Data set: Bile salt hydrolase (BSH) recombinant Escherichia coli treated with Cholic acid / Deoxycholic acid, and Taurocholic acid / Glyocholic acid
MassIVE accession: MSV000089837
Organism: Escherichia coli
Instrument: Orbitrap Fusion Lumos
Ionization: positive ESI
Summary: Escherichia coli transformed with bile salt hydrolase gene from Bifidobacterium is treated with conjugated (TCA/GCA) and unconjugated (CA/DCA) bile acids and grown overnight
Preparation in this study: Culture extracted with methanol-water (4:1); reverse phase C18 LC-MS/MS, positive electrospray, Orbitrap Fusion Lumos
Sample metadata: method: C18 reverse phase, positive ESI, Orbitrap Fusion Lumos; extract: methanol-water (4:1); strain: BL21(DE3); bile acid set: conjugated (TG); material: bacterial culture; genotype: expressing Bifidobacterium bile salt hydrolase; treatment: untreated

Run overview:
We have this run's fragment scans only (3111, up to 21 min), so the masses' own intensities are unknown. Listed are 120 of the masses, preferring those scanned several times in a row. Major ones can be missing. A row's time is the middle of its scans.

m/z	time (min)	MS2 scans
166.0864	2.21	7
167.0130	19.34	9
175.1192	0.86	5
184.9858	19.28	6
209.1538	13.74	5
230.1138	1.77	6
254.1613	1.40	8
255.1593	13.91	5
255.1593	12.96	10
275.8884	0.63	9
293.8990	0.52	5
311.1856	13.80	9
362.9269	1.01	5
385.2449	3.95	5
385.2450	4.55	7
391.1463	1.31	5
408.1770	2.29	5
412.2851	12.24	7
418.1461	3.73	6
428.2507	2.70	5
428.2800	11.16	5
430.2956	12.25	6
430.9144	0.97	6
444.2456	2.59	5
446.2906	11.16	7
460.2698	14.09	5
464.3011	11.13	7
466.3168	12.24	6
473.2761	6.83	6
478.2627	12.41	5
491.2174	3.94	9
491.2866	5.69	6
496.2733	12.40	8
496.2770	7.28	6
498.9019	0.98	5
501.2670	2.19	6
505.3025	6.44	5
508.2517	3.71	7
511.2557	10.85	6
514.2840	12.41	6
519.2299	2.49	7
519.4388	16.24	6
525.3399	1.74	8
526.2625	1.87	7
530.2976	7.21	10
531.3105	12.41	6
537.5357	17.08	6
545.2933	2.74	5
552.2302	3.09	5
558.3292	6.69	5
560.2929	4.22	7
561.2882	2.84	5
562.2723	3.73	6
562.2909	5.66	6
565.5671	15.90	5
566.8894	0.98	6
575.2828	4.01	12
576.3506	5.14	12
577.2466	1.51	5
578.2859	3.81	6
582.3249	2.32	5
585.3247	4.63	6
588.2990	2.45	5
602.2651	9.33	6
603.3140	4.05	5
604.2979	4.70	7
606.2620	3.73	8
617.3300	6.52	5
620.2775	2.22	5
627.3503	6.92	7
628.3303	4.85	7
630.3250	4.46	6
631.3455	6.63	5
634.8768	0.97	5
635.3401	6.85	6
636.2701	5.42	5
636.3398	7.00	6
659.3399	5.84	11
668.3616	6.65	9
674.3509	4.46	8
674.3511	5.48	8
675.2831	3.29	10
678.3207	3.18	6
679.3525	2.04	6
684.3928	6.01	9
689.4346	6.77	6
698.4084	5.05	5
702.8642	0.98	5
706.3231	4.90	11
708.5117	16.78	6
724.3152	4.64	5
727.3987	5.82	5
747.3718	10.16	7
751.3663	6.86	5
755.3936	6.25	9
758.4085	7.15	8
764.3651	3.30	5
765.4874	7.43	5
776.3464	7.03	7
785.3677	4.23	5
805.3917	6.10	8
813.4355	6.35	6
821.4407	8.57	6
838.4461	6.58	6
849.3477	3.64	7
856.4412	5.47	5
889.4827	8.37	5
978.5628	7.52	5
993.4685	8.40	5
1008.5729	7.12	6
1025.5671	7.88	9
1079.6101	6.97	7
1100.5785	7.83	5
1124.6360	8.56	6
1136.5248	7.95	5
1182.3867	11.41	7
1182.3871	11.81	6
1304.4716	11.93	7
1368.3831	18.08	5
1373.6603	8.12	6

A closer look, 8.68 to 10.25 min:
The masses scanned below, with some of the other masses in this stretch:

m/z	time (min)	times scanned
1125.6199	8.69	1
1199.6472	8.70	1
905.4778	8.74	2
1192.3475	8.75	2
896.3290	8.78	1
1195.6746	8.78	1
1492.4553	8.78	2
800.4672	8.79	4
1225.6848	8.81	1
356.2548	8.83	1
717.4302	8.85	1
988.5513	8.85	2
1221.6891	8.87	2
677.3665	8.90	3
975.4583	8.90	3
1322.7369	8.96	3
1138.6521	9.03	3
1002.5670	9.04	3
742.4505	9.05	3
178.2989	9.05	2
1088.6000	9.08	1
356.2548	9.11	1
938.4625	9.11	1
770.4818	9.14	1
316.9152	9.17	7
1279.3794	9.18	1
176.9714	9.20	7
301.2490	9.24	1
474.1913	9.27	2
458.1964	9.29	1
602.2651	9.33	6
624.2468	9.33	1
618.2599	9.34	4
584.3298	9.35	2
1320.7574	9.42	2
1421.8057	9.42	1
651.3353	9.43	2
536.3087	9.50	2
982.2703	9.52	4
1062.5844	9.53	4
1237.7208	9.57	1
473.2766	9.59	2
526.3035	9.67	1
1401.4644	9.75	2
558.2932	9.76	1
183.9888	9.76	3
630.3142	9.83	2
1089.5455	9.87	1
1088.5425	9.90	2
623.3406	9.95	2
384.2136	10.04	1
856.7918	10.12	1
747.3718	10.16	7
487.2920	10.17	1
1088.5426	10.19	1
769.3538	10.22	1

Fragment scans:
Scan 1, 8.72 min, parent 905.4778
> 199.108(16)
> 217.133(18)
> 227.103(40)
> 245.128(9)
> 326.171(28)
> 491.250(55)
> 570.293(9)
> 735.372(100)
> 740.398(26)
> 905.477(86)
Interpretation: Fragments: 326.171 C15H24N3O5+, 227.103 C10H15N2O4+, 217.133 C13H17N2O+, 199.108 C9H15N2O3+. Tentatively CC(NC(=O)C(N)C(C)C)C(=O)N1CCCC1C(=O)NC(Cc1ccccc1)C(=O)N1CCCC1C(=O)NC(CCC(=O)O)C(=O)NC(C(=O)NC(Cc1ccccc1)C(=O)O)C(C)C or a related isomer (C46H64N8O11, [M+H]+). Likely class: Carboxylic acids and derivatives.
Structure candidates for C46H64N8O11 [M+H]+, most likely first: CC(NC(=O)C(N)C(C)C)C(=O)N1CCCC1C(=O)NC(Cc1ccccc1)C(=O)N1CCCC1C(=O)NC(CCC(=O)O)C(=O)NC(C(=O)NC(Cc1ccccc1)C(=O)O)C(C)C (38%); something else (62%)

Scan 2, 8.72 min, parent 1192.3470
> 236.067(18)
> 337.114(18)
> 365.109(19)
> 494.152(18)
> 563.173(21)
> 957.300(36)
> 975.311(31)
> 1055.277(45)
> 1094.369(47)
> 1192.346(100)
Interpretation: Losses from the precursor: H3PO4 to 1094.369. No confident formula. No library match.

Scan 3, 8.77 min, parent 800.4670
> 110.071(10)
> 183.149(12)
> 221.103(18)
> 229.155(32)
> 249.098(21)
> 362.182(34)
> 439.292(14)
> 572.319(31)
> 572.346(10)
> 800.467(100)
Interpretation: Fragments: 572.319 C28H42N7O6+, 229.155 C11H21N2O3+. Likely formula C39H61N9O9 ([M+H]+, ion C39H62N9O9+).

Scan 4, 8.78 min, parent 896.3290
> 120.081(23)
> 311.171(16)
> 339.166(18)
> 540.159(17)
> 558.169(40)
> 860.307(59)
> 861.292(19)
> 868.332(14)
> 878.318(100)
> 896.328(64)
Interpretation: Losses from the precursor: H2O to 878.318, CO to 868.332, H2O + NH3 to 861.292, 2 H2O to 860.307. Small ions: 120.081 C8H10N+. Possible markers: 120.081 (phenylalanine immonium). No confident formula. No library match.

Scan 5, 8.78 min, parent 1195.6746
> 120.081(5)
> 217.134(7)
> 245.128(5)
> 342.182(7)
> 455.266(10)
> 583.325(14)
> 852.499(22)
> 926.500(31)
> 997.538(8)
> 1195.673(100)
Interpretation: Small ions: 120.081 C8H10N+. Possible markers: 120.081 (phenylalanine immonium). No confident formula. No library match.

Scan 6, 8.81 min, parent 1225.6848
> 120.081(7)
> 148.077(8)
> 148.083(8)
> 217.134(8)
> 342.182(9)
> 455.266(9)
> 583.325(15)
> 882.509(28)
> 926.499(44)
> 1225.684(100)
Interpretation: Small ions: 120.081 C8H10N+. Possible markers: 120.081 (phenylalanine immonium). No confident formula. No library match.

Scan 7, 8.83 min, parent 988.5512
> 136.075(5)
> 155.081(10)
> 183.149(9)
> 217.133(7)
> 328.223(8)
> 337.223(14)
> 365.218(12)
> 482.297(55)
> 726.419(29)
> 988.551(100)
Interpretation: Peaks explained: 365.218 C18H29N4O4+, 337.223 C17H29N4O3+. Likely formula C51H73N9O11 ([M+H]+, ion C51H74N9O11+).

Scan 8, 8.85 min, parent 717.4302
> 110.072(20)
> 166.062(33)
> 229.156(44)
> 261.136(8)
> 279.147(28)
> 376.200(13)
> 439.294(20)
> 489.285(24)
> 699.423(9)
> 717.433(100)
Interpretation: No confident formula. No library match.

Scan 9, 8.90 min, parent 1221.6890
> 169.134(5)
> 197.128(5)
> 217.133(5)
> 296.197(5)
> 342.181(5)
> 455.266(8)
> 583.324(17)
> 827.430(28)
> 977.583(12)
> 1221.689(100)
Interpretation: Assigned product ions: 342.181 C19H24N3O3+, 296.197 C15H26N3O3+, 217.133 C13H17N2O+, 197.128 C10H17N2O2+, 169.134 C9H17N2O+. Best ion formula, uncertain: C60H93N12O15+.

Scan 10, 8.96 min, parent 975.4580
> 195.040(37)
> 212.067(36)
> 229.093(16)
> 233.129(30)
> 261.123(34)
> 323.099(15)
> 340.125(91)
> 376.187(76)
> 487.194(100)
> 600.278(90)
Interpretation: Assigned product ions: 600.278 C28H38N7O8+, 261.123 C14H17N2O3+, 233.129 C13H17N2O2+, 229.093 C8H13N4O4+, 212.067 C8H10N3O4+, 195.040 C8H7N2O4+. Best ion formula, uncertain: C47H63N10O13+.

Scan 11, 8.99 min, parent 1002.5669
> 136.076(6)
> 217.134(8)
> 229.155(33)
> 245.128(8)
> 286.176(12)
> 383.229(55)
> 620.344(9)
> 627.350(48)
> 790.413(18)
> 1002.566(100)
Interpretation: Peaks explained: 627.350 C32H47N6O7+, 286.176 C13H24N3O4+, 245.128 C14H17N2O2+, 229.155 C11H21N2O3+, 217.134 C13H17N2O+, 136.076 C8H10NO+. Best ion formula, uncertain: C52H76N9O11+.

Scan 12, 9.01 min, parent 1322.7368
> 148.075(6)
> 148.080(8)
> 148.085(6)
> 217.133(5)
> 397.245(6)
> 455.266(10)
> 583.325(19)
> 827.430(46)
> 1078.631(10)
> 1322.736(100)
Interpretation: No confident formula. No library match.

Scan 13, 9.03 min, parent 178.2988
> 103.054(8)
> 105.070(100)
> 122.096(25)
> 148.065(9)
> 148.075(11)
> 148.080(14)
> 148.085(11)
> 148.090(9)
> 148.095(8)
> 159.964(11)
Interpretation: No confident formula. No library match.

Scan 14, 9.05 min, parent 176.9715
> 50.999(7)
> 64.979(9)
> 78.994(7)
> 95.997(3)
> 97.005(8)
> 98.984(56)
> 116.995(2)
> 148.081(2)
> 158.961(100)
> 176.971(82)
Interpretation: Losses from the precursor: H2O to 158.961. Assigned ions: 158.961 CH5O5P2+, 97.005 CH6O3P+. [M+H]+ of CH6O6P2; best candidate, uncertain: Medronic acid, O=P(O)(O)CP(=O)(O)O. Likely class: Organic phosphonic acids and derivatives.
Structure candidates for CH6O6P2 [M+H]+, most likely first: Medronic acid, O=P(O)(O)CP(=O)(O)O (65%); something else (35%)

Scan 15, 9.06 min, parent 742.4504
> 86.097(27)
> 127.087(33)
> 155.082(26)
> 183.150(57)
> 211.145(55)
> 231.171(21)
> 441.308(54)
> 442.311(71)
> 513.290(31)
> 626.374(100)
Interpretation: Fragment formulas: 211.145 C11H19N2O2+, 183.150 C10H19N2O+, 127.087 C6H11N2O+. Best ion formula, uncertain: C38H60N7O8+. Likely class: Polypeptides.

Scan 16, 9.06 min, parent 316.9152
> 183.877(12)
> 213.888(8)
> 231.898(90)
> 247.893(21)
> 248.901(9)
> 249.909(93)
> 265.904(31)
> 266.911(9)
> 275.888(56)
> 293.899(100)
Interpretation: Reads as inorganic or metal-containing ion.

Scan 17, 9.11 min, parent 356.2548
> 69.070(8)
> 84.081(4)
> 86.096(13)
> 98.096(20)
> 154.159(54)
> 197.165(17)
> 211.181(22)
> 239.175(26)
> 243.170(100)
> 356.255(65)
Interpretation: Peaks explained: 243.170 C12H23N2O3+, 154.159 C10H20N+. Likely formula C18H33N3O4 ([M+H]+, ion C18H34N3O4+). Likely class: Carboxylic acids and derivatives.

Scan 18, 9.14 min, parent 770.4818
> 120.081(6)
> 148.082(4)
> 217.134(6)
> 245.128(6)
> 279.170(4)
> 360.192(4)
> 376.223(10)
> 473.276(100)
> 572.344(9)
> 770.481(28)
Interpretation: Assigned product ions: 572.344 C30H46N5O6+, 473.276 C25H37N4O5+, 245.128 C14H17N2O2+, 217.134 C13H17N2O+. Likely formula C40H63N7O8 ([M+H]+, ion C40H64N7O8+).
Structure candidates for C40H63N7O8 [M+H]+, most likely first: CC(C)CC(NC(=O)C(Cc1ccccc1)NC(=O)C1CCCN1C(=O)C1CCCN1C(=O)C(NC(=O)C(NC(=O)C(N)C(C)C)C(C)C)C(C)C)C(=O)O (in silico) (14%); something else (86%)

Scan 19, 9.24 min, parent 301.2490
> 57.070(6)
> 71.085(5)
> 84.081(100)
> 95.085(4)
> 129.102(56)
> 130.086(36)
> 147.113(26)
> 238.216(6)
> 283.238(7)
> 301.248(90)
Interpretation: Assigned product ions: 129.102 C6H13N2O+, 84.081 C5H10N+. [M+H]+ of C16H32N2O3; best candidate, uncertain: Lys-C10:0, CCCCCCCCCC(=O)NC(CCCCN)C(=O)O. Likely class: Carboxylic acids and derivatives.
Structure candidates for C16H32N2O3 [M+H]+, most likely first: Lys-C10:0, CCCCCCCCCC(=O)NC(CCCCN)C(=O)O (65%); something else (35%)

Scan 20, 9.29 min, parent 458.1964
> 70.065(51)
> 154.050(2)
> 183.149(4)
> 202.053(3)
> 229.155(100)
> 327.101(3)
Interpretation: Fragment formulas: 229.155 C11H21N2O3+, 70.065 C4H8N+. Likely formula C20H31N3O7S ([M+H]+, ion C20H32N3O7S+). Likely class: Carboxylic acids and derivatives.

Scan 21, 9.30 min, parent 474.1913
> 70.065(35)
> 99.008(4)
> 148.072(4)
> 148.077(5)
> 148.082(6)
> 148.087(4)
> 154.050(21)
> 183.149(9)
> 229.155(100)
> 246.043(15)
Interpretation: Fragments: 229.155 C11H21N2O3+, 70.065 C4H8N+. Likely formula C20H31N3O8S ([M+H]+, ion C20H32N3O8S+).

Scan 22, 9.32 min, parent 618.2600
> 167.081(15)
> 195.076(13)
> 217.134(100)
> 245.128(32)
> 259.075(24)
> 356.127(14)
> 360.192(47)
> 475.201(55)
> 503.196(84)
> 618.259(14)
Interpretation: Peaks explained: 503.196 C24H31N4O6S+, 475.201 C23H31N4O5S+, 356.127 C15H22N3O5S+, 245.128 C14H17N2O2+, 217.134 C13H17N2O+, 167.081 C8H11N2O2+. Likely formula C29H39N5O8S ([M+H]+, ion C29H40N5O8S+). Likely class: Polypeptides.
Structure candidates for C29H39N5O8S [M+H]+, most likely first: CS(=O)CCC(NC(=O)C1CCC(=O)N1)C(=O)N1CCCC1C(=O)NC(Cc1ccccc1)C(=O)N1CCCC1C(=O)O (in silico) (12%); something else (88%)

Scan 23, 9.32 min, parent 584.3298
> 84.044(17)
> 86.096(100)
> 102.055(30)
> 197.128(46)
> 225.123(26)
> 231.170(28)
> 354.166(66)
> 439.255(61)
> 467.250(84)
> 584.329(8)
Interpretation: Peaks explained: 467.250 C22H35N4O7+, 439.255 C21H35N4O6+, 354.166 C16H24N3O6+, 197.128 C10H17N2O2+, 102.055 C4H8NO2+, 86.096 C5H12N+. Likely formula C27H45N5O9 ([M+H]+, ion C27H46N5O9+). Likely class: Polypeptides.

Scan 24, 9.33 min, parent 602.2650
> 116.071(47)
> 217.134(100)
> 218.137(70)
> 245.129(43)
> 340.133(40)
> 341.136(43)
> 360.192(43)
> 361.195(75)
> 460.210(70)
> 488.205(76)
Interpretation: Assigned ions: 360.192 C19H26N3O4+, 217.134 C13H17N2O+, 116.071 C5H10NO2+. Likely formula C29H39N5O7S ([M+H]+, ion C29H40N5O7S+).
Structure candidates for C29H39N5O7S [M+H]+, most likely first: CSCCC(NC(=O)C1CCC(=O)N1)C(=O)N1CCCC1C(=O)NC(Cc1ccccc1)C(=O)N1CCCC1C(=O)O (in silico) (16%); something else (84%)

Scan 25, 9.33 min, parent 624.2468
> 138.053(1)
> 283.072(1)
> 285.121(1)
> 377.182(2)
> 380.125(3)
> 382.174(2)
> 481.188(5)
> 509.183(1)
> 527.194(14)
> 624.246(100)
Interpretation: Comes out with scan 24, and the two masses fit one molecule, C29H39N5O7S, as [M+H]+ there and [M+Na]+ here. That would make the ion C29H39N5NaO7S+.
Structure candidates for C29H39N5O7S [M+Na]+, most likely first: CSCCC(NC(=O)C1CCC(=O)N1)C(=O)N1CCCC1C(=O)NC(Cc1ccccc1)C(=O)N1CCCC1C(=O)O (in silico) (12%); something else (88%)

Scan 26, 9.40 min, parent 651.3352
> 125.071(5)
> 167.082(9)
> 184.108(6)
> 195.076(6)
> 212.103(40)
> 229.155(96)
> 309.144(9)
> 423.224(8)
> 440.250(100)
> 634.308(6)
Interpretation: Assigned product ions: 440.250 C20H34N5O6+, 229.155 C11H21N2O3+, 212.103 C9H14N3O3+. Likely formula C30H46N6O10 ([M+H]+, ion C30H47N6O10+).

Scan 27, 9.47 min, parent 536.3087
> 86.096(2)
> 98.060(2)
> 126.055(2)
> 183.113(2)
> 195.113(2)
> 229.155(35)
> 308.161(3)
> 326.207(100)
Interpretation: Fragments: 326.207 C16H28N3O4+, 229.155 C11H21N2O3+. Best ion formula, uncertain: C26H42N5O7+.

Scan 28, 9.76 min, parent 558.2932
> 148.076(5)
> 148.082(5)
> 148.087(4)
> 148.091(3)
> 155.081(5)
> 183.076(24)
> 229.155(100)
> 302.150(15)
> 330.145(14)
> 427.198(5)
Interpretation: Fragments: 302.150 C16H20N3O3+, 229.155 C11H21N2O3+, 183.076 C8H11N2O3+. Likely formula C28H39N5O7 ([M+H]+, ion C28H40N5O7+). Likely class: Polypeptides.
Structure candidates for C28H39N5O7 [M+H]+, most likely first: CCC(C)C(NC(=O)C1CCCN1C(=O)C(Cc1ccccc1)NC(=O)C(C)NC(=O)C1CCC(=O)N1)C(=O)O (in silico) (10%); CC(C)CC(NC(=O)C1CCCN1C(=O)C(Cc1ccccc1)NC(=O)C(C)NC(=O)C1CCC(=O)N1)C(=O)O (in silico) (6%); something else (84%)

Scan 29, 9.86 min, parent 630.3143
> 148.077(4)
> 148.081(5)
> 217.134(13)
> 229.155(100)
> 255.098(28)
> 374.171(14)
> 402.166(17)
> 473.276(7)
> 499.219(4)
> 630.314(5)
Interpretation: Assigned ions: 402.166 C20H24N3O6+, 255.098 C11H15N2O5+, 229.155 C11H21N2O3+. Likely formula C31H43N5O9 ([M+H]+, ion C31H44N5O9+).

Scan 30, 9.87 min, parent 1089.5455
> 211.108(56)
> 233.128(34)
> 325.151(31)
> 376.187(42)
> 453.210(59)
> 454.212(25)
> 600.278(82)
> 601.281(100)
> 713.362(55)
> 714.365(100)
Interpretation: Likely formula C53H73N11O14 ([M+H]+, ion C53H74N11O14+). The selected precursor is its M+1 isotope peak.

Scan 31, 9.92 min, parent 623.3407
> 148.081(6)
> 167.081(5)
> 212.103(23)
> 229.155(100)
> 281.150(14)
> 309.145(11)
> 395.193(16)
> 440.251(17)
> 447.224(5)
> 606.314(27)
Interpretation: Likely formula C29H46N6O9 ([M+H]+, ion C29H47N6O9+).

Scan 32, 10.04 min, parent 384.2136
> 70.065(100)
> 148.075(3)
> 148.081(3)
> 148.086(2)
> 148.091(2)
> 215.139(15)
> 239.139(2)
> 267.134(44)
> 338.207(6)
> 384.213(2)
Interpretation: Assigned ions: 338.207 C17H28N3O4+, 267.134 C13H19N2O4+, 215.139 C10H19N2O3+, 70.065 C4H8N+. Likely formula C18H29N3O6 ([M+H]+, ion C18H30N3O6+).

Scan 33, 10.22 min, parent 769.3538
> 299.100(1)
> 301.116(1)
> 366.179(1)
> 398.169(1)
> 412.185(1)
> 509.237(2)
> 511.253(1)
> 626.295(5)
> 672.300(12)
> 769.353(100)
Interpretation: Fragment formulas: 509.237 C25H34N4NaO6+, 398.169 C19H25N3NaO5+. Likely formula C39H50N6O9 ([M+Na]+, ion C39H50N6NaO9+). Likely class: Polypeptides.

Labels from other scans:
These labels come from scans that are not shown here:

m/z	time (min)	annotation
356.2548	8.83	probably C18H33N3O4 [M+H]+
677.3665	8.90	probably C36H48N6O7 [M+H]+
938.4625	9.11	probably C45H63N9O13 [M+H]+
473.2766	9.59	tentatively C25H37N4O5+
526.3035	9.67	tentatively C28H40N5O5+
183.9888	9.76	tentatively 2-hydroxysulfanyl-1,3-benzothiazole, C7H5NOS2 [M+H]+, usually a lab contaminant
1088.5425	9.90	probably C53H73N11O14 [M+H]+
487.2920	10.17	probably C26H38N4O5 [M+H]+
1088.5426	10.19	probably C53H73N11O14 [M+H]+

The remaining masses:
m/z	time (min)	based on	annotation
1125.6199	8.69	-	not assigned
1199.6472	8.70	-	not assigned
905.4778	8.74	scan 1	tentatively CC(NC(=O)C(N)C(C)C)C(=O)N1CCCC1C(=O)NC(Cc1ccccc1)C(=O)N1CCCC1C(=O)NC(CCC(=O)O)C(=O)NC(C(=O)NC(Cc1ccccc1)C(=O)O)C(C)C or an isomer, C46H64N8O11 [M+H]+
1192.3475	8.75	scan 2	not assigned
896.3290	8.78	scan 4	not assigned
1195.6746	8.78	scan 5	not assigned
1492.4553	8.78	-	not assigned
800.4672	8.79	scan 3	probably C39H61N9O9 [M+H]+
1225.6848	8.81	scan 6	not assigned
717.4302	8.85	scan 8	not assigned
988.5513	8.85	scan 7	probably C51H73N9O11 [M+H]+
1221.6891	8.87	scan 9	tentatively C60H93N12O15+
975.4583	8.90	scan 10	tentatively C47H63N10O13+
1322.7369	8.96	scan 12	not assigned
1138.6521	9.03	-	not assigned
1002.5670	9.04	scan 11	tentatively C52H76N9O11+
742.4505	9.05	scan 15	tentatively C38H60N7O8+
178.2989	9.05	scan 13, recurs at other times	not assigned (perhaps background, or a peak's tail)
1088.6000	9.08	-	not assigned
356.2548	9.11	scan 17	probably C18H33N3O4 [M+H]+
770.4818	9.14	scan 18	probably C40H63N7O8 [M+H]+
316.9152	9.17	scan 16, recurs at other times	probably an inorganic or metal-containing ion (perhaps background, or a peak's tail)
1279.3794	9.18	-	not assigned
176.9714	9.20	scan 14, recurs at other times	tentatively Medronic acid, CH6O6P2 [M+H]+ (perhaps background, or a peak's tail)
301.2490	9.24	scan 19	tentatively Lys-C10:0, C16H32N2O3 [M+H]+
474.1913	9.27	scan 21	probably C20H31N3O8S [M+H]+
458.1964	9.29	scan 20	probably C20H31N3O7S [M+H]+
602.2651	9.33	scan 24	probably C29H39N5O7S [M+H]+
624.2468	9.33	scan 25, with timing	probably [M+Na]+ of the molecule that gives 602.2651 (C29H39N5O7S)
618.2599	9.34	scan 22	probably C29H39N5O8S [M+H]+
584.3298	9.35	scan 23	probably C27H45N5O9 [M+H]+
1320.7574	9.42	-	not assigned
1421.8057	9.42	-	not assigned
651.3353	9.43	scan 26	probably C30H46N6O10 [M+H]+
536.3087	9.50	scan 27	tentatively C26H42N5O7+
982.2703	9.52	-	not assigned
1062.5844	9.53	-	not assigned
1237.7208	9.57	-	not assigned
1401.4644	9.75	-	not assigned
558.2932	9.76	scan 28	probably C28H39N5O7 [M+H]+
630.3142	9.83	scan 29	probably C31H43N5O9 [M+H]+
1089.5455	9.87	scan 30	perhaps an isotope peak of C53H74N11O14+
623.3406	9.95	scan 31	probably C29H46N6O9 [M+H]+
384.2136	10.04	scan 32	probably C18H29N3O6 [M+H]+
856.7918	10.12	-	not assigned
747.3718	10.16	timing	probably [M+H]+ of the molecule that gives 769.3538 (C39H50N6O9)
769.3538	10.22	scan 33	probably C39H50N6O9 [M+Na]+

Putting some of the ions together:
- At 9.33 min, 2 masses probably come from one molecule, C29H39N5O7S: 602.2651 [M+H]+ and 624.2468 [M+Na]+.
- At 10.22 min, 2 masses probably come from one molecule, C39H50N6O9: 769.3538 [M+Na]+ and 747.3718 [M+H]+.